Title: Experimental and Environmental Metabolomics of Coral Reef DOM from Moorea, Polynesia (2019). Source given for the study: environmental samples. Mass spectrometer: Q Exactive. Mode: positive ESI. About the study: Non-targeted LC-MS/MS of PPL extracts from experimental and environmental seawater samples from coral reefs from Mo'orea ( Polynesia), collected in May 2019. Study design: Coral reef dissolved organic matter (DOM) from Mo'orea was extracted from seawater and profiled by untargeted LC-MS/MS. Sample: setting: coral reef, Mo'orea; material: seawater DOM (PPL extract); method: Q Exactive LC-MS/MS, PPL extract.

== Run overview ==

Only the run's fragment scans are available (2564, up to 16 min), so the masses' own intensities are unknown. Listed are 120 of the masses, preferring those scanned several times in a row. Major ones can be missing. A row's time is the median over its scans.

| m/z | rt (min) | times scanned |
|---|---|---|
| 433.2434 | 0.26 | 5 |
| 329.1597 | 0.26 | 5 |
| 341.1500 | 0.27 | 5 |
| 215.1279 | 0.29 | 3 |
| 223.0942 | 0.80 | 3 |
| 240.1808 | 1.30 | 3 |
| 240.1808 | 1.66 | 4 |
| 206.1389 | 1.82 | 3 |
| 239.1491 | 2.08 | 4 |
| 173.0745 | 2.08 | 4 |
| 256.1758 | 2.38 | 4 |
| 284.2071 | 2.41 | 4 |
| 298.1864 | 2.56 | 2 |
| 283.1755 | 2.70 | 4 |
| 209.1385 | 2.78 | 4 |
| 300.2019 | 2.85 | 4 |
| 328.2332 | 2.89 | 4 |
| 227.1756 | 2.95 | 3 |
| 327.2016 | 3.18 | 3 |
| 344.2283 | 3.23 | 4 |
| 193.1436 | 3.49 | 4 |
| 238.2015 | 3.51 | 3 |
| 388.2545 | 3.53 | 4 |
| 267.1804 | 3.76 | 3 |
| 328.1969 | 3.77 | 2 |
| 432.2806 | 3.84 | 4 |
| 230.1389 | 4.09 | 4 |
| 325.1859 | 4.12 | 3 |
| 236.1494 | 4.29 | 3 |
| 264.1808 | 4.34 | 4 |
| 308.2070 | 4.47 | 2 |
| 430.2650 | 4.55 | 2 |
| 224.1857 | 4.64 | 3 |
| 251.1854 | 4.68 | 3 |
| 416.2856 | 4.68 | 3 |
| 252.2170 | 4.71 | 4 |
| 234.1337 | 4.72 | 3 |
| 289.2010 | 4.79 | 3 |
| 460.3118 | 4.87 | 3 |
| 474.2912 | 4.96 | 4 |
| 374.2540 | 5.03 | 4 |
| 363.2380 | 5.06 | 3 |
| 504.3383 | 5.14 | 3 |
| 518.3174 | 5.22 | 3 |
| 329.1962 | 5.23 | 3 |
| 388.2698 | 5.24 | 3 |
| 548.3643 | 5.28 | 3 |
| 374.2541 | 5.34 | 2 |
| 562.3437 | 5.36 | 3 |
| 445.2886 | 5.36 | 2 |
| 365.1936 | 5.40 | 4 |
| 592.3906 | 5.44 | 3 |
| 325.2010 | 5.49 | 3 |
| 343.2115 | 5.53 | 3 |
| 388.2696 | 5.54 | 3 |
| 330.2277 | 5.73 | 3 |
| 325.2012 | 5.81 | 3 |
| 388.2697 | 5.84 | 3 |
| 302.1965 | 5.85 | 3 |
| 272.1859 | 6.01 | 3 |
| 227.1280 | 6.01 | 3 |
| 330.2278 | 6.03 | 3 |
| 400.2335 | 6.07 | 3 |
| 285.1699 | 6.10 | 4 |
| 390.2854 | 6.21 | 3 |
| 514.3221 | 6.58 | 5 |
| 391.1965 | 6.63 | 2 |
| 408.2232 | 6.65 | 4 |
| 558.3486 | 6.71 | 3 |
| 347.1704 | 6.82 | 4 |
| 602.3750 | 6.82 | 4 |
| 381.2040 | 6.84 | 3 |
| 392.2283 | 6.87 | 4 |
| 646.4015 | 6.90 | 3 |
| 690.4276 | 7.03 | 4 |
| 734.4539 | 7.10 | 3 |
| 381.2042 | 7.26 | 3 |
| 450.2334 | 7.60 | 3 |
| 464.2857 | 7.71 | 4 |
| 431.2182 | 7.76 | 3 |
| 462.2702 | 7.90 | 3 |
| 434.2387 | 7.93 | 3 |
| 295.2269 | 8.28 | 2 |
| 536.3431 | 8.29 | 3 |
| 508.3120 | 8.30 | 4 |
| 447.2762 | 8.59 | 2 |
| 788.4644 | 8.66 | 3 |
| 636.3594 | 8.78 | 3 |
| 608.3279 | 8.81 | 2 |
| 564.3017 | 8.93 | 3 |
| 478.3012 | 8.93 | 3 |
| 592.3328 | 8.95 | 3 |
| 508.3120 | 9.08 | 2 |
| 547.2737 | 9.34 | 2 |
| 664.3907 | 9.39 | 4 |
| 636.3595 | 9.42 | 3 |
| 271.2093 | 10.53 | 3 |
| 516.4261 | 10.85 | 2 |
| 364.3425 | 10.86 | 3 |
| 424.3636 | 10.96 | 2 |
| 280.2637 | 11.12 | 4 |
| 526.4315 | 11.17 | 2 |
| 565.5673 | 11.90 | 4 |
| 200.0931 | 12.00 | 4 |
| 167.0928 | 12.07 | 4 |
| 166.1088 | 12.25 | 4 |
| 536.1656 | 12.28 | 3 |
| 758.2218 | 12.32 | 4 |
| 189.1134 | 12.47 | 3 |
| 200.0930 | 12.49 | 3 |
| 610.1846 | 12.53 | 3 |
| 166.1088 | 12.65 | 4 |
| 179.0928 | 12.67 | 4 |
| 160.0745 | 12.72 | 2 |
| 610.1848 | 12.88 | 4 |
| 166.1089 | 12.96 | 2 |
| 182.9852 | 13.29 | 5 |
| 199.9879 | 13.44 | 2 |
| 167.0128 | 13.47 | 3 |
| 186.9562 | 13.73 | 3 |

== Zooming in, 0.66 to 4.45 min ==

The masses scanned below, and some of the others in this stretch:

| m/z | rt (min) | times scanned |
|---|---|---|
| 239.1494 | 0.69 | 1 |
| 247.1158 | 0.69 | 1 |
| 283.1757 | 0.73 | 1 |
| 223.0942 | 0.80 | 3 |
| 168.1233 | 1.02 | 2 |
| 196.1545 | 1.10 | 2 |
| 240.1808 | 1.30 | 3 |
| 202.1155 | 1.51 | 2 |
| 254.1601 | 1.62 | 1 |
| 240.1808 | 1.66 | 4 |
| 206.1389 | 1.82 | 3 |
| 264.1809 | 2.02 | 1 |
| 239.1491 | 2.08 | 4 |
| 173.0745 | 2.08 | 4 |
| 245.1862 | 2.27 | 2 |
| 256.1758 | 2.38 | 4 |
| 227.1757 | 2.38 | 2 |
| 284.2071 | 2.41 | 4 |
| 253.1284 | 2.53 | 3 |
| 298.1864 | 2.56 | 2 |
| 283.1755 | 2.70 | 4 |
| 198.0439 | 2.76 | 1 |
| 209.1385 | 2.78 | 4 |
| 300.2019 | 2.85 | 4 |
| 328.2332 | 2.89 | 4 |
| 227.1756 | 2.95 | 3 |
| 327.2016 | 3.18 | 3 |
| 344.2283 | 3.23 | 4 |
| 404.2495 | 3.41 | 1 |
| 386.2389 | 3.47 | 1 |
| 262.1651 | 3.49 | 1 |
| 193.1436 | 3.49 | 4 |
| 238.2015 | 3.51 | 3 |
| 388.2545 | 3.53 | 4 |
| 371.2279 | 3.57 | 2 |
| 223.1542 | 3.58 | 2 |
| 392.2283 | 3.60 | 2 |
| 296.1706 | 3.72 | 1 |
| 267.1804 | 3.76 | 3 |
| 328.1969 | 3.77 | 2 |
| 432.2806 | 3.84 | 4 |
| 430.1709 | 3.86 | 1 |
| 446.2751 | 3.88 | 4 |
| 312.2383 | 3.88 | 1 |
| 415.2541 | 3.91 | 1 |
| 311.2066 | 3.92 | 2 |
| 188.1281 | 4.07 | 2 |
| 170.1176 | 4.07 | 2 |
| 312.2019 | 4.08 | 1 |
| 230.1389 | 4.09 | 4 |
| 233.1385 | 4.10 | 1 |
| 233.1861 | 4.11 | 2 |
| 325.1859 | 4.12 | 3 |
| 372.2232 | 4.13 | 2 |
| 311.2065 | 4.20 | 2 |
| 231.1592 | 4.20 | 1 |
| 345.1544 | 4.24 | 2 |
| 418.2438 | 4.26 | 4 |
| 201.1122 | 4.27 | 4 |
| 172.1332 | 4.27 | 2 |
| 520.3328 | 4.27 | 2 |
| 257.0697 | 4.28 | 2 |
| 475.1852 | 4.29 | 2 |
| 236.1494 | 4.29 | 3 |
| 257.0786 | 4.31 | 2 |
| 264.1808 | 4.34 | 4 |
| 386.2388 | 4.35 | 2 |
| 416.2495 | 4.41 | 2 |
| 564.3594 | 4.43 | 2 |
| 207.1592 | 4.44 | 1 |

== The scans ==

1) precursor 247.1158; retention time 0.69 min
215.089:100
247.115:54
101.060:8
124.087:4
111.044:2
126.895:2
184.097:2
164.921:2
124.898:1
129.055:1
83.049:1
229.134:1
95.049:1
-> Best ion formula, uncertain: C9H20NaO6+.
Peak assignments:
- 247.115 = C9H20NaO6+ (precursor)
- 215.089 = C8H16NaO5+ loss of CH4O
- 101.060 = C5H9O2+

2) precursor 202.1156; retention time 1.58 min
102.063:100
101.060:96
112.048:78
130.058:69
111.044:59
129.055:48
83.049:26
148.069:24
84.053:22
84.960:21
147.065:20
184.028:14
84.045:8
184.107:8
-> Composition C10H17O4+; not identified further. The selected precursor is its M+1 isotope peak.

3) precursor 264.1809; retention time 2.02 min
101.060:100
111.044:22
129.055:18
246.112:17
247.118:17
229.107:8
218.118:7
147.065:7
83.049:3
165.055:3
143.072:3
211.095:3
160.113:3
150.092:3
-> Best ion formula, uncertain: C12H26NO5+.
Peak assignments:
- 147.065 = C6H11O4+
- 111.044 = C6H7O2+
- 101.060 = C5H9O2+

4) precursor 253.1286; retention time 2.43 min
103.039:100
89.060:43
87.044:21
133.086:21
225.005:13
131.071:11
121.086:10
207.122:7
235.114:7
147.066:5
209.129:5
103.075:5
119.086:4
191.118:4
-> Composition C10H21O7+; not identified further.
Peak assignments:
- 207.122 = C9H19O5+ loss of CH2O2
- 147.066 = C6H11O4+
- 133.086 = C6H13O3+
- 131.071 = C6H11O3+
- 121.086 = C5H13O3+
- 103.075 = C5H11O2+
- 103.039 = C4H7O3+
- 89.060 = C4H9O2+
- 87.044 = C4H7O2+

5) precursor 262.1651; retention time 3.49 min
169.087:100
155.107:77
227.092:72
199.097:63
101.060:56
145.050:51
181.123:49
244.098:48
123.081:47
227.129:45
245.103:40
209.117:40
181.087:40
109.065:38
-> Composition C12H24NO5+; not identified further. A better scan would help confirm this.
Peak assignments:
- 209.117 = C12H17O3+ loss of 2 H2O + NH3
- 199.097 = C10H15O4+
- 181.123 = C11H17O2+
- 181.087 = C10H13O3+
- 169.087 = C9H13O3+
- 155.107 = C9H15O2+
- 145.050 = C6H9O4+
- 123.081 = C8H11O+
- 109.065 = C7H9O+
- 101.060 = C5H9O2+

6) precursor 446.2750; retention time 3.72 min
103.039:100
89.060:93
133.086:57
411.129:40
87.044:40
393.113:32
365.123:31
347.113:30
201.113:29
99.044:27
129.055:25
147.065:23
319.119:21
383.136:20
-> Best ion formula, uncertain: C22H40NO8+. A better scan would help confirm this.
Peak assignments:
- 201.113 = C10H17O4+
- 147.065 = C6H11O4+
- 133.086 = C6H13O3+
- 103.039 = C4H7O3+
- 99.044 = C5H7O2+
- 89.060 = C4H9O2+
- 87.044 = C4H7O2+

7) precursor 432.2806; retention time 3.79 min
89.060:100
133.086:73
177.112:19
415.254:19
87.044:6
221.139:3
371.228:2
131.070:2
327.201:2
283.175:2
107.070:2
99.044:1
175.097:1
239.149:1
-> [M+NH4]+ of C18H38O10, probably Nonaethylene glycol, OCCOCCOCCOCCOCCOCCOCCOCCOCCO.
Peak assignments:
- 415.254 = C18H39O10+ loss of NH3
- 177.112 = C8H17O4+ (*CCOCCOCCOCCO)
- 133.086 = C6H13O3+ (*CCOCCOCCO)
- 89.060 = C4H9O2+ (*CCOCCO)
- 87.044 = C4H7O2+
Candidates for C18H38O10 [M+NH4]+, with the chance of each:
- Nonaethylene glycol, OCCOCCOCCOCCOCCOCCOCCOCCOCCO 0.88
- other 0.12

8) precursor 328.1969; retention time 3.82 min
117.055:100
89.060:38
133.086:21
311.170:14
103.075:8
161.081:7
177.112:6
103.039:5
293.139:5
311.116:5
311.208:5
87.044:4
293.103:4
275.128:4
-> Tentatively COC(=O)COCCOCCOCCOCCOCCO or a related isomer (C13H26O8, [M+NH4]+).
Peak assignments:
- 311.170 = C13H27O8+ loss of NH3
- 177.112 = C8H17O4+
- 161.081 = C7H13O4+
- 133.086 = C6H13O3+
- 117.055 = C5H9O3+
- 103.075 = C5H11O2+
- 103.039 = C4H7O3+
- 89.060 = C4H9O2+
- 87.044 = C4H7O2+
Candidates for C13H26O8 [M+NH4]+, with the chance of each:
- COC(=O)COCCOCCOCCOCCOCCO 0.24
- other 0.76

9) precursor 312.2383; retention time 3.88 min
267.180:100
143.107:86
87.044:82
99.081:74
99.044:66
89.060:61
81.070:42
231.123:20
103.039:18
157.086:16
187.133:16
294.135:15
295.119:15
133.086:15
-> Ion C14H34NO6+, likely [M+NH4]+ of C14H30O6; structure open.
Peak assignments:
- 267.180 = C12H27O6+ loss of C2H7N
- 157.086 = C8H13O3+
- 143.107 = C8H15O2+
- 133.086 = C6H13O3+
- 103.039 = C4H7O3+
- 99.081 = C6H11O+
- 99.044 = C5H7O2+
- 89.060 = C4H9O2+
- 87.044 = C4H7O2+
- 81.070 = C6H9+

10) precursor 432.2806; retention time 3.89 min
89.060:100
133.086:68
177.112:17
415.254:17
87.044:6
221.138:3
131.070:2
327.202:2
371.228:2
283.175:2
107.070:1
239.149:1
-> [M+NH4]+ of C18H38O10, probably Nonaethylene glycol, OCCOCCOCCOCCOCCOCCOCCOCCOCCO. Likely class: Organooxygen compounds.
Peak assignments:
- 415.254 = C18H39O10+ loss of NH3
- 177.112 = C8H17O4+ (*CCOCCOCCOCCO)
- 133.086 = C6H13O3+ (*CCOCCOCCO)
- 89.060 = C4H9O2+ (*CCOCCO)
- 87.044 = C4H7O2+
Candidates for C18H38O10 [M+NH4]+, with the chance of each:
- Nonaethylene glycol, OCCOCCOCCOCCOCCOCCOCCOCCOCCO 0.88
- other 0.12

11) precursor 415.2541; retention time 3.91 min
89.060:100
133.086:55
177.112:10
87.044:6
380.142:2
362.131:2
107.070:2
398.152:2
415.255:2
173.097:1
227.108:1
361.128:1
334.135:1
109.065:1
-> Elutes with scan 7, and the two masses fit one molecule, C18H38O10, as [M+NH4]+ there and [M+H]+ here. The ion is then C18H39O10+.
Peak assignments:
- 415.255 = C18H39O10+ (precursor)
- 177.112 = C8H17O4+
- 133.086 = C6H13O3+
- 89.060 = C4H9O2+
- 87.044 = C4H7O2+

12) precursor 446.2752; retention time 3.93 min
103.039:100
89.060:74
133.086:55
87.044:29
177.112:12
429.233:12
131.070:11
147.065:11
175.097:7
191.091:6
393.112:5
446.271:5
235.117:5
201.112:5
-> Best ion formula, uncertain: C22H40NO8+. A better scan would help confirm this.
Peak assignments:
- 446.271 = C22H40NO8+ (precursor)
- 235.117 = C10H19O6+
- 201.112 = C10H17O4+
- 191.091 = C8H15O5+
- 177.112 = C8H17O4+
- 175.097 = C8H15O4+
- 147.065 = C6H11O4+
- 133.086 = C6H13O3+
- 131.070 = C6H11O3+
- 103.039 = C4H7O3+
- 89.060 = C4H9O2+
- 87.044 = C4H7O2+

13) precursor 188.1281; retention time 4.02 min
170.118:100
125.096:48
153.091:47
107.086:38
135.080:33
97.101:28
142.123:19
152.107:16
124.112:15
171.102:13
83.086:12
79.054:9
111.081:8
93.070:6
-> Tentatively 9-amino-9-oxononanoic acid, NC(=O)CCCCCCCC(=O)O (C9H17NO3, [M+H]+). Likely class: Fatty Acyls.
Peak assignments:
- 171.102 = C9H15O3+ loss of NH3
- 170.118 = C9H16NO2+ loss of H2O
- 153.091 = C9H13O2+ loss of H2O + NH3
- 152.107 = C9H14NO+ loss of 2 H2O
- 142.123 = C8H16NO+ loss of CH2O2
- 135.080 = C9H11O+ loss of 2 H2O + NH3
- 125.096 = C8H13O+ loss of CH5NO2
- 124.112 = C8H14N+ loss of CH2O2 + H2O
- 111.081 = C7H11O+ loss of C2H7NO2
- 107.086 = C8H11+
- 97.101 = C7H13+ loss of C2H5NO3
- 93.070 = C7H9+
- 83.086 = C6H11+
- 79.054 = C6H7+
Candidates for C9H17NO3 [M+H]+, with the chance of each:
- 9-amino-9-oxononanoic acid, NC(=O)CCCCCCCC(=O)O 0.53
- 8-amino-7-oxononanoic acid, CC(N)C(=O)CCCCCC(=O)O 0.07
- 8-amino-2-methyl-8-oxooctanoic acid, CC(CCCCCC(N)=O)C(=O)O 0.05
- other 0.35

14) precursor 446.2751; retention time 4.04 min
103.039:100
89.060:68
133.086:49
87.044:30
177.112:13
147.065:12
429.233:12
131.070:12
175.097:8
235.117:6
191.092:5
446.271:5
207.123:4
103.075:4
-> Best ion formula, uncertain: C22H40NO8+. A better scan would help confirm this.
Peak assignments:
- 446.271 = C22H40NO8+ (precursor)
- 235.117 = C10H19O6+
- 207.123 = C9H19O5+
- 191.092 = C8H15O5+
- 177.112 = C8H17O4+
- 175.097 = C8H15O4+
- 147.065 = C6H11O4+
- 133.086 = C6H13O3+
- 131.070 = C6H11O3+
- 103.075 = C5H11O2+
- 103.039 = C4H7O3+
- 89.060 = C4H9O2+
- 87.044 = C4H7O2+

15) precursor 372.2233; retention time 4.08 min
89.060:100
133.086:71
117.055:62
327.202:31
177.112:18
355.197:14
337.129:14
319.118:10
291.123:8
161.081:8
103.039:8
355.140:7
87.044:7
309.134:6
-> Tentatively COC(=O)COCCOCCOCCOCCOCCOCCO (C15H30O9, [M+NH4]+). Likely class: Carboxylic acids and derivatives.
Peak assignments:
- 355.197 = C15H31O9+ loss of NH3
- 327.202 = C14H31O8+ loss of CH3NO
- 177.112 = C8H17O4+
- 161.081 = C7H13O4+
- 133.086 = C6H13O3+
- 117.055 = C5H9O3+
- 103.039 = C4H7O3+
- 89.060 = C4H9O2+
- 87.044 = C4H7O2+
Candidates for C15H30O9 [M+NH4]+, with the chance of each:
- COC(=O)COCCOCCOCCOCCOCCOCCO 0.70
- O=C(O)CCOCCOCCOCCOCCOCCOCCO 0.05
- other 0.25

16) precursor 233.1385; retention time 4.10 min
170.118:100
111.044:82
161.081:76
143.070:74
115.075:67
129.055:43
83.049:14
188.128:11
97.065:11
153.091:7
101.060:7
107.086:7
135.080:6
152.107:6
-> Ion C11H21O5+, likely [M+H]+ of C11H20O5; structure open.
Peak assignments:
- 161.081 = C7H13O4+ loss of C4H8O
- 153.091 = C9H13O2+
- 143.070 = C7H11O3+ loss of C4H10O2
- 135.080 = C9H11O+
- 115.075 = C6H11O2+
- 111.044 = C6H7O2+
- 107.086 = C8H11+
- 101.060 = C5H9O2+
- 97.065 = C6H9O+
- 83.049 = C5H7O+
Candidates for C11H20O5 [M+H]+, with the chance of each:
- 6-O-(4-hydroxybutyl) 1-O-methyl hexanedioate, COC(=O)CCCCC(=O)OCCCCO 0.14
- 7-(4-hydroxybutoxy)-7-oxoheptanoic acid, O=C(O)CCCCCC(=O)OCCCCO 0.14
- neopentyl glycol adipate, CC(C)(CO)COC(=O)CCCCC(=O)O 0.03
- other 0.69

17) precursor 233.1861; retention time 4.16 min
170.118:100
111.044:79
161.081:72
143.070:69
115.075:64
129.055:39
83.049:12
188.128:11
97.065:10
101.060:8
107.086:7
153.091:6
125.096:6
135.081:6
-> Ion C11H25N2O3+, likely [M+NH4]+ of C11H21NO3; structure open. A better scan would help confirm this.
Peak assignments:
- 188.128 = C9H18NO3+ loss of C2H7N
- 170.118 = C9H16NO2+
- 125.096 = C8H13O+
- 115.075 = C6H11O2+
- 111.044 = C6H7O2+
- 107.086 = C8H11+
- 101.060 = C5H9O2+
- 97.065 = C6H9O+
- 83.049 = C5H7O+

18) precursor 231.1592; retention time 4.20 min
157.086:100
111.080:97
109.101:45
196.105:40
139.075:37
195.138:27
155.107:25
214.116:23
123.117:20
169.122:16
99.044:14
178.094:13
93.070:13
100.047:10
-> Ion C12H23O4+, likely [M+H]+ of C12H22O4; structure open.
Peak assignments:
- 195.138 = C12H19O2+ loss of 2 H2O
- 169.122 = C10H17O2+ loss of C2H6O2
- 157.086 = C8H13O3+ loss of C4H10O
- 155.107 = C9H15O2+ loss of C3H8O2
- 123.117 = C9H15+
- 111.080 = C7H11O+
- 109.101 = C8H13+
- 99.044 = C5H7O2+
- 93.070 = C7H9+

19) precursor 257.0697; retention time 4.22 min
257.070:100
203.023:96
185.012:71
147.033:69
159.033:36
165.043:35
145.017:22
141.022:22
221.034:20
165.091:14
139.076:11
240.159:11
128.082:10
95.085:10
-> Fragments with one fitting formula: 139.076 C8H11O2+, 128.082 C5H10N3O+, 95.085 C7H11+.

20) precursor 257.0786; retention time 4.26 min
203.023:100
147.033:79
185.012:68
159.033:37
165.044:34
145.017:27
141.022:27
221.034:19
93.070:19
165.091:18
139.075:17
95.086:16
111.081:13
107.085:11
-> Fragments with one fitting formula: 111.081 C7H11O+, 107.085 C8H11+, 95.086 C7H11+, 93.070 C7H9+.

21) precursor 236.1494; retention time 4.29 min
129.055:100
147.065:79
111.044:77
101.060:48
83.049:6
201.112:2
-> Composition C10H22NO5+; not identified further.
Peak assignments:
- 147.065 = C6H11O4+ loss of C4H11NO
- 111.044 = C6H7O2+
- 101.060 = C5H9O2+
- 83.049 = C5H7O+

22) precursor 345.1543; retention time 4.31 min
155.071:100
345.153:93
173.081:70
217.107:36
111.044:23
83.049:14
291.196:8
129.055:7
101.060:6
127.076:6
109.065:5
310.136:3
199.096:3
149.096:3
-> Composition C16H25O8+; not identified further.
Peak assignments:
- 345.153 = C16H25O8+ (precursor)
- 217.107 = C10H17O5+
- 173.081 = C8H13O4+
- 155.071 = C8H11O3+
- 127.076 = C7H11O2+
- 111.044 = C6H7O2+
- 109.065 = C7H9O+
- 101.060 = C5H9O2+
- 83.049 = C5H7O+

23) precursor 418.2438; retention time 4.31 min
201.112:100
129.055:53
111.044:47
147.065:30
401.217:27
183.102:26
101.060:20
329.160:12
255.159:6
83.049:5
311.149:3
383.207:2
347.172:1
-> Level 3: C20H32O8 | [M+NH4]+ | (AA-BD)2 cylic or isomer | C1CCOC(=O)CCCCC(=O)OCCCCOC(=O)CCCCC(=O)OC1.
Peak assignments:
- 401.217 = C20H33O8+ loss of NH3
- 255.159 = C14H23O4+
- 201.112 = C10H17O4+
- 183.102 = C10H15O3+
- 147.065 = C6H11O4+
- 111.044 = C6H7O2+
- 101.060 = C5H9O2+
- 83.049 = C5H7O+

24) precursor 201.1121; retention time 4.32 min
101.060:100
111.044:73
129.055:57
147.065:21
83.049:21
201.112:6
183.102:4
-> Composition C10H17O4+; not identified further. Possibly formed in the source.
Peak assignments:
- 201.112 = C10H17O4+ (precursor)
- 183.102 = C10H15O3+ loss of H2O
- 147.065 = C6H11O4+ loss of C4H6
- 111.044 = C6H7O2+ loss of C4H10O2
- 101.060 = C5H9O2+
- 83.049 = C5H7O+

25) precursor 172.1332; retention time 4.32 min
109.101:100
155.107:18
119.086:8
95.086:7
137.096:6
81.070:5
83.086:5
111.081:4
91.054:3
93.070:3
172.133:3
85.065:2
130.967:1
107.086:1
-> Ion C9H18NO2+, likely [M+NH4]+ of C9H14O2; structure open.
Peak assignments:
- 172.133 = C9H18NO2+ (precursor)
- 155.107 = C9H15O2+ loss of NH3
- 137.096 = C9H13O+ loss of H2O + NH3
- 119.086 = C9H11+ loss of 2 H2O + NH3
- 109.101 = C8H13+ loss of CH5NO2
- 95.086 = C7H11+ loss of C2H7NO2
- 83.086 = C6H11+ loss of C3H7NO2
- 81.070 = C6H9+ loss of C3H9NO2

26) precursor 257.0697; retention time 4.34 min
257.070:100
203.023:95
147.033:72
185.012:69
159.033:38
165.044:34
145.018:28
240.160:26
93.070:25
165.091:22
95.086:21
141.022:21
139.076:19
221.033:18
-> Fragments with one fitting formula: 95.086 C7H11+, 93.070 C7H9+.

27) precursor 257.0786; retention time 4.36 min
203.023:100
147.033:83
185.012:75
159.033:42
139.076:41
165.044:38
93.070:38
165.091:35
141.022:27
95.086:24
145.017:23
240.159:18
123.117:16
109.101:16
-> Fragments with one fitting formula: 95.086 C7H11+, 93.070 C7H9+.

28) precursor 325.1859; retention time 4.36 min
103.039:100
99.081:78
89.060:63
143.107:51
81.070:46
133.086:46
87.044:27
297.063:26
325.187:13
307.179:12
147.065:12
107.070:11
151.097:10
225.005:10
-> Ion C14H29O8+, likely [M+H]+ of C14H28O8; structure open.
Peak assignments:
- 325.187 = C14H29O8+ (precursor)
- 151.097 = C6H15O4+
- 147.065 = C6H11O4+
- 143.107 = C8H15O2+
- 133.086 = C6H13O3+
- 107.070 = C4H11O3+
- 103.039 = C4H7O3+
- 99.081 = C6H11O+
- 89.060 = C4H9O2+
- 87.044 = C4H7O2+
- 81.070 = C6H9+

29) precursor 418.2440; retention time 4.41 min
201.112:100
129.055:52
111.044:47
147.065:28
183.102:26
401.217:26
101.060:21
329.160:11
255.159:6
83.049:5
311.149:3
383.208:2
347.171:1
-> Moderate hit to (AA-BD)2 cylic, O=C1CCCCC(=O)OCCCCOC(=O)CCCCC(=O)OCCCCO1; C20H32O8 as [M+NH4]+. The formula is firmer than the structure.
Peak assignments:
- 401.217 = C20H33O8+ loss of NH3
- 255.159 = C14H23O4+
- 201.112 = C10H17O4+
- 183.102 = C10H15O3+
- 147.065 = C6H11O4+
- 111.044 = C6H7O2+
- 101.060 = C5H9O2+
- 83.049 = C5H7O+

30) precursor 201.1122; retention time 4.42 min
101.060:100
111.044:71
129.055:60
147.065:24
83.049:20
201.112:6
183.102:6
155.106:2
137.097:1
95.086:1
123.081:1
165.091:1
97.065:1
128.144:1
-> Composition C10H17O4+; not identified further. Possibly formed in the source.
Peak assignments:
- 201.112 = C10H17O4+ (precursor)
- 183.102 = C10H15O3+ loss of H2O
- 147.065 = C6H11O4+ loss of C4H6
- 111.044 = C6H7O2+ loss of C4H10O2
- 101.060 = C5H9O2+
- 83.049 = C5H7O+

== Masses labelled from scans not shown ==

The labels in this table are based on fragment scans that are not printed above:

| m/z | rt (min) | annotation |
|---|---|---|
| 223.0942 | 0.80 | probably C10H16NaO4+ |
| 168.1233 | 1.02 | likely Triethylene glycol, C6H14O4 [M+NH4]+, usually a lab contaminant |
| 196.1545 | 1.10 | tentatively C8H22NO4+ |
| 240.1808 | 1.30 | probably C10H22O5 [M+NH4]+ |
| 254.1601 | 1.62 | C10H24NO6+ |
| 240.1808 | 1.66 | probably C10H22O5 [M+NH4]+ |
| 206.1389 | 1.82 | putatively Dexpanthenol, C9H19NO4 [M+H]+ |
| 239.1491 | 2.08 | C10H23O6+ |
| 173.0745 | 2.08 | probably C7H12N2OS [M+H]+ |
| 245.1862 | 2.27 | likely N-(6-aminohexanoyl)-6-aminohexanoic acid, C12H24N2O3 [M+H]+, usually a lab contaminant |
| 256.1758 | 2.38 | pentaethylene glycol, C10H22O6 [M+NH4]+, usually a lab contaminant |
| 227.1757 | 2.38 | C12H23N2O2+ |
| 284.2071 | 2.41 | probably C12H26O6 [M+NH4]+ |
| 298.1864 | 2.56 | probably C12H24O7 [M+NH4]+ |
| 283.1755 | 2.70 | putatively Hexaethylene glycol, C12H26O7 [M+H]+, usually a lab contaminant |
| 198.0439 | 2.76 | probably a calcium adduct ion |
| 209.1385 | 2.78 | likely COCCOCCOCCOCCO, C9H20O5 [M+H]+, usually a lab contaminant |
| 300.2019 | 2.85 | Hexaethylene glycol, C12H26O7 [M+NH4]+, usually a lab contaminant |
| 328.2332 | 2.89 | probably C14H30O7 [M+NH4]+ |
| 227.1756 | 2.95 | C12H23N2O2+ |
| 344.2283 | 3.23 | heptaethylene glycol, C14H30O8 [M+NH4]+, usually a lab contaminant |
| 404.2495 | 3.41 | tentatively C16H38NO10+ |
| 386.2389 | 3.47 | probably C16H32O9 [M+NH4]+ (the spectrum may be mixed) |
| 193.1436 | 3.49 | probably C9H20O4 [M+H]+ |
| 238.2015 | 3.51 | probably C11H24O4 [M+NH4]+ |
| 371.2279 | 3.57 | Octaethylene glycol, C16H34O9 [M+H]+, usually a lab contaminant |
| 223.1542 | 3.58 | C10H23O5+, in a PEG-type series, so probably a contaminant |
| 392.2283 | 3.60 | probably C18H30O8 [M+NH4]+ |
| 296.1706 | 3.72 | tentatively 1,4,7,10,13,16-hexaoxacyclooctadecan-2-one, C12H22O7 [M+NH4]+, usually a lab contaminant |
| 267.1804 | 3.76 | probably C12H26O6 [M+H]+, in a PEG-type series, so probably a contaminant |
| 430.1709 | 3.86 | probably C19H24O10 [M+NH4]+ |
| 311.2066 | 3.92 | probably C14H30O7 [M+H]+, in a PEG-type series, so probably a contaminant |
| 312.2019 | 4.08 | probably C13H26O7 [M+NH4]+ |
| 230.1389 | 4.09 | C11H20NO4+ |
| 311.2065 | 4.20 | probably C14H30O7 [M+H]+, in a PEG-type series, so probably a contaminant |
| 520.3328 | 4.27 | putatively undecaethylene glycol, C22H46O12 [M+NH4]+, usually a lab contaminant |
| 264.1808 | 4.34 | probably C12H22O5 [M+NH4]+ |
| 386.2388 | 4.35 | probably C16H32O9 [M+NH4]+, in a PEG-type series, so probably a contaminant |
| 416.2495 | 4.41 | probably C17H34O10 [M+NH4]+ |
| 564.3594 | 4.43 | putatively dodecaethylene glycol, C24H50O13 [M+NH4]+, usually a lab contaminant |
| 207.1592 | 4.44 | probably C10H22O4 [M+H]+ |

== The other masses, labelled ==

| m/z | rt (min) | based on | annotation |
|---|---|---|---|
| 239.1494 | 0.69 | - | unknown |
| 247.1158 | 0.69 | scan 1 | tentatively C9H20NaO6+ |
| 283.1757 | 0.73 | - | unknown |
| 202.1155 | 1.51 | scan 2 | perhaps an isotope peak of C10H17O4+ |
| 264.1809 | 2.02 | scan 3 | tentatively C12H26NO5+ |
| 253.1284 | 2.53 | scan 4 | C10H21O7+ |
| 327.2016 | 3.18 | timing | probably [M+H]+ of the molecule that gives 344.2283 (heptaethylene glycol), usually a lab contaminant |
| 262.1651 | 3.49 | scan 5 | probably C12H24NO5+ |
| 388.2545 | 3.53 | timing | probably [M+NH4]+ of the molecule that gives 371.2279 (Octaethylene glycol), usually a lab contaminant |
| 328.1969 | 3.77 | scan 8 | tentatively COC(=O)COCCOCCOCCOCCOCCO or an isomer, C13H26O8 [M+NH4]+, usually a lab contaminant |
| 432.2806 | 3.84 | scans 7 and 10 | likely Nonaethylene glycol, C18H38O10 [M+NH4]+, usually a lab contaminant |
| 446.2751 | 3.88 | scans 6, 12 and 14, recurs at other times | tentatively C22H40NO8+ (perhaps background, or a peak's tail) |
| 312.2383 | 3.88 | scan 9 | probably C14H30O6 [M+NH4]+ |
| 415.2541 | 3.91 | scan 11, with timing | probably [M+H]+ of the molecule that gives 432.2806 (likely Nonaethylene glycol), usually a lab contaminant |
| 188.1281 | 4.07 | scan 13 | tentatively 9-amino-9-oxononanoic acid, C9H17NO3 [M+H]+ |
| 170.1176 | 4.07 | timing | probably [M+H-H2O]+ of the molecule that gives 188.1281 (tentatively 9-amino-9-oxononanoic acid) |
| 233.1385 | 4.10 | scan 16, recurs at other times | probably C11H20O5 [M+H]+ (perhaps background, or a peak's tail) |
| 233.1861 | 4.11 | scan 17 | probably C11H21NO3 [M+NH4]+ |
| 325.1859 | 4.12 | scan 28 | probably C14H28O8 [M+H]+ |
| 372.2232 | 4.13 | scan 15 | tentatively COC(=O)COCCOCCOCCOCCOCCOCCO, C15H30O9 [M+NH4]+, usually a lab contaminant |
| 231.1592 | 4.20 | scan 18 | probably C12H22O4 [M+H]+ |
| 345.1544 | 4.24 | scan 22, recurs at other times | C16H25O8+ (perhaps background, or a peak's tail) |
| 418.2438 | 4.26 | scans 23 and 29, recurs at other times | tentatively (AA-BD)2 cylic or an isomer, C20H32O8 [M+NH4]+, usually a lab contaminant (perhaps background, or a peak's tail) |
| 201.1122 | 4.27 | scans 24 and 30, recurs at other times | C10H17O4+ (perhaps background, or a peak's tail) |
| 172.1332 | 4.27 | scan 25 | probably C9H14O2 [M+NH4]+ |
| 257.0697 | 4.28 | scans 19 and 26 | unknown |
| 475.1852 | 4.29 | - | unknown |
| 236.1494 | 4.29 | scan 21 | C10H22NO5+ |
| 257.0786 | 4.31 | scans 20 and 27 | unknown |

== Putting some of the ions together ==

- At 3.23 min, 2 masses probably come from one molecule, heptaethylene glycol (C14H30O8), usually a lab contaminant: 344.2283 [M+NH4]+ and 327.2016 [M+H]+.
- At 3.57 min, 2 masses probably come from one molecule, Octaethylene glycol (C16H34O9), usually a lab contaminant: 371.2279 [M+H]+ and 388.2545 [M+NH4]+.
- At 3.84 min, 2 masses probably come from one molecule, likely Nonaethylene glycol (C18H38O10), usually a lab contaminant: 432.2806 [M+NH4]+ and 415.2541 [M+H]+.
- At 4.07 min, 2 masses probably come from one molecule, tentatively 9-amino-9-oxononanoic acid (C9H17NO3): 188.1281 [M+H]+ and 170.1176 [M+H-H2O]+.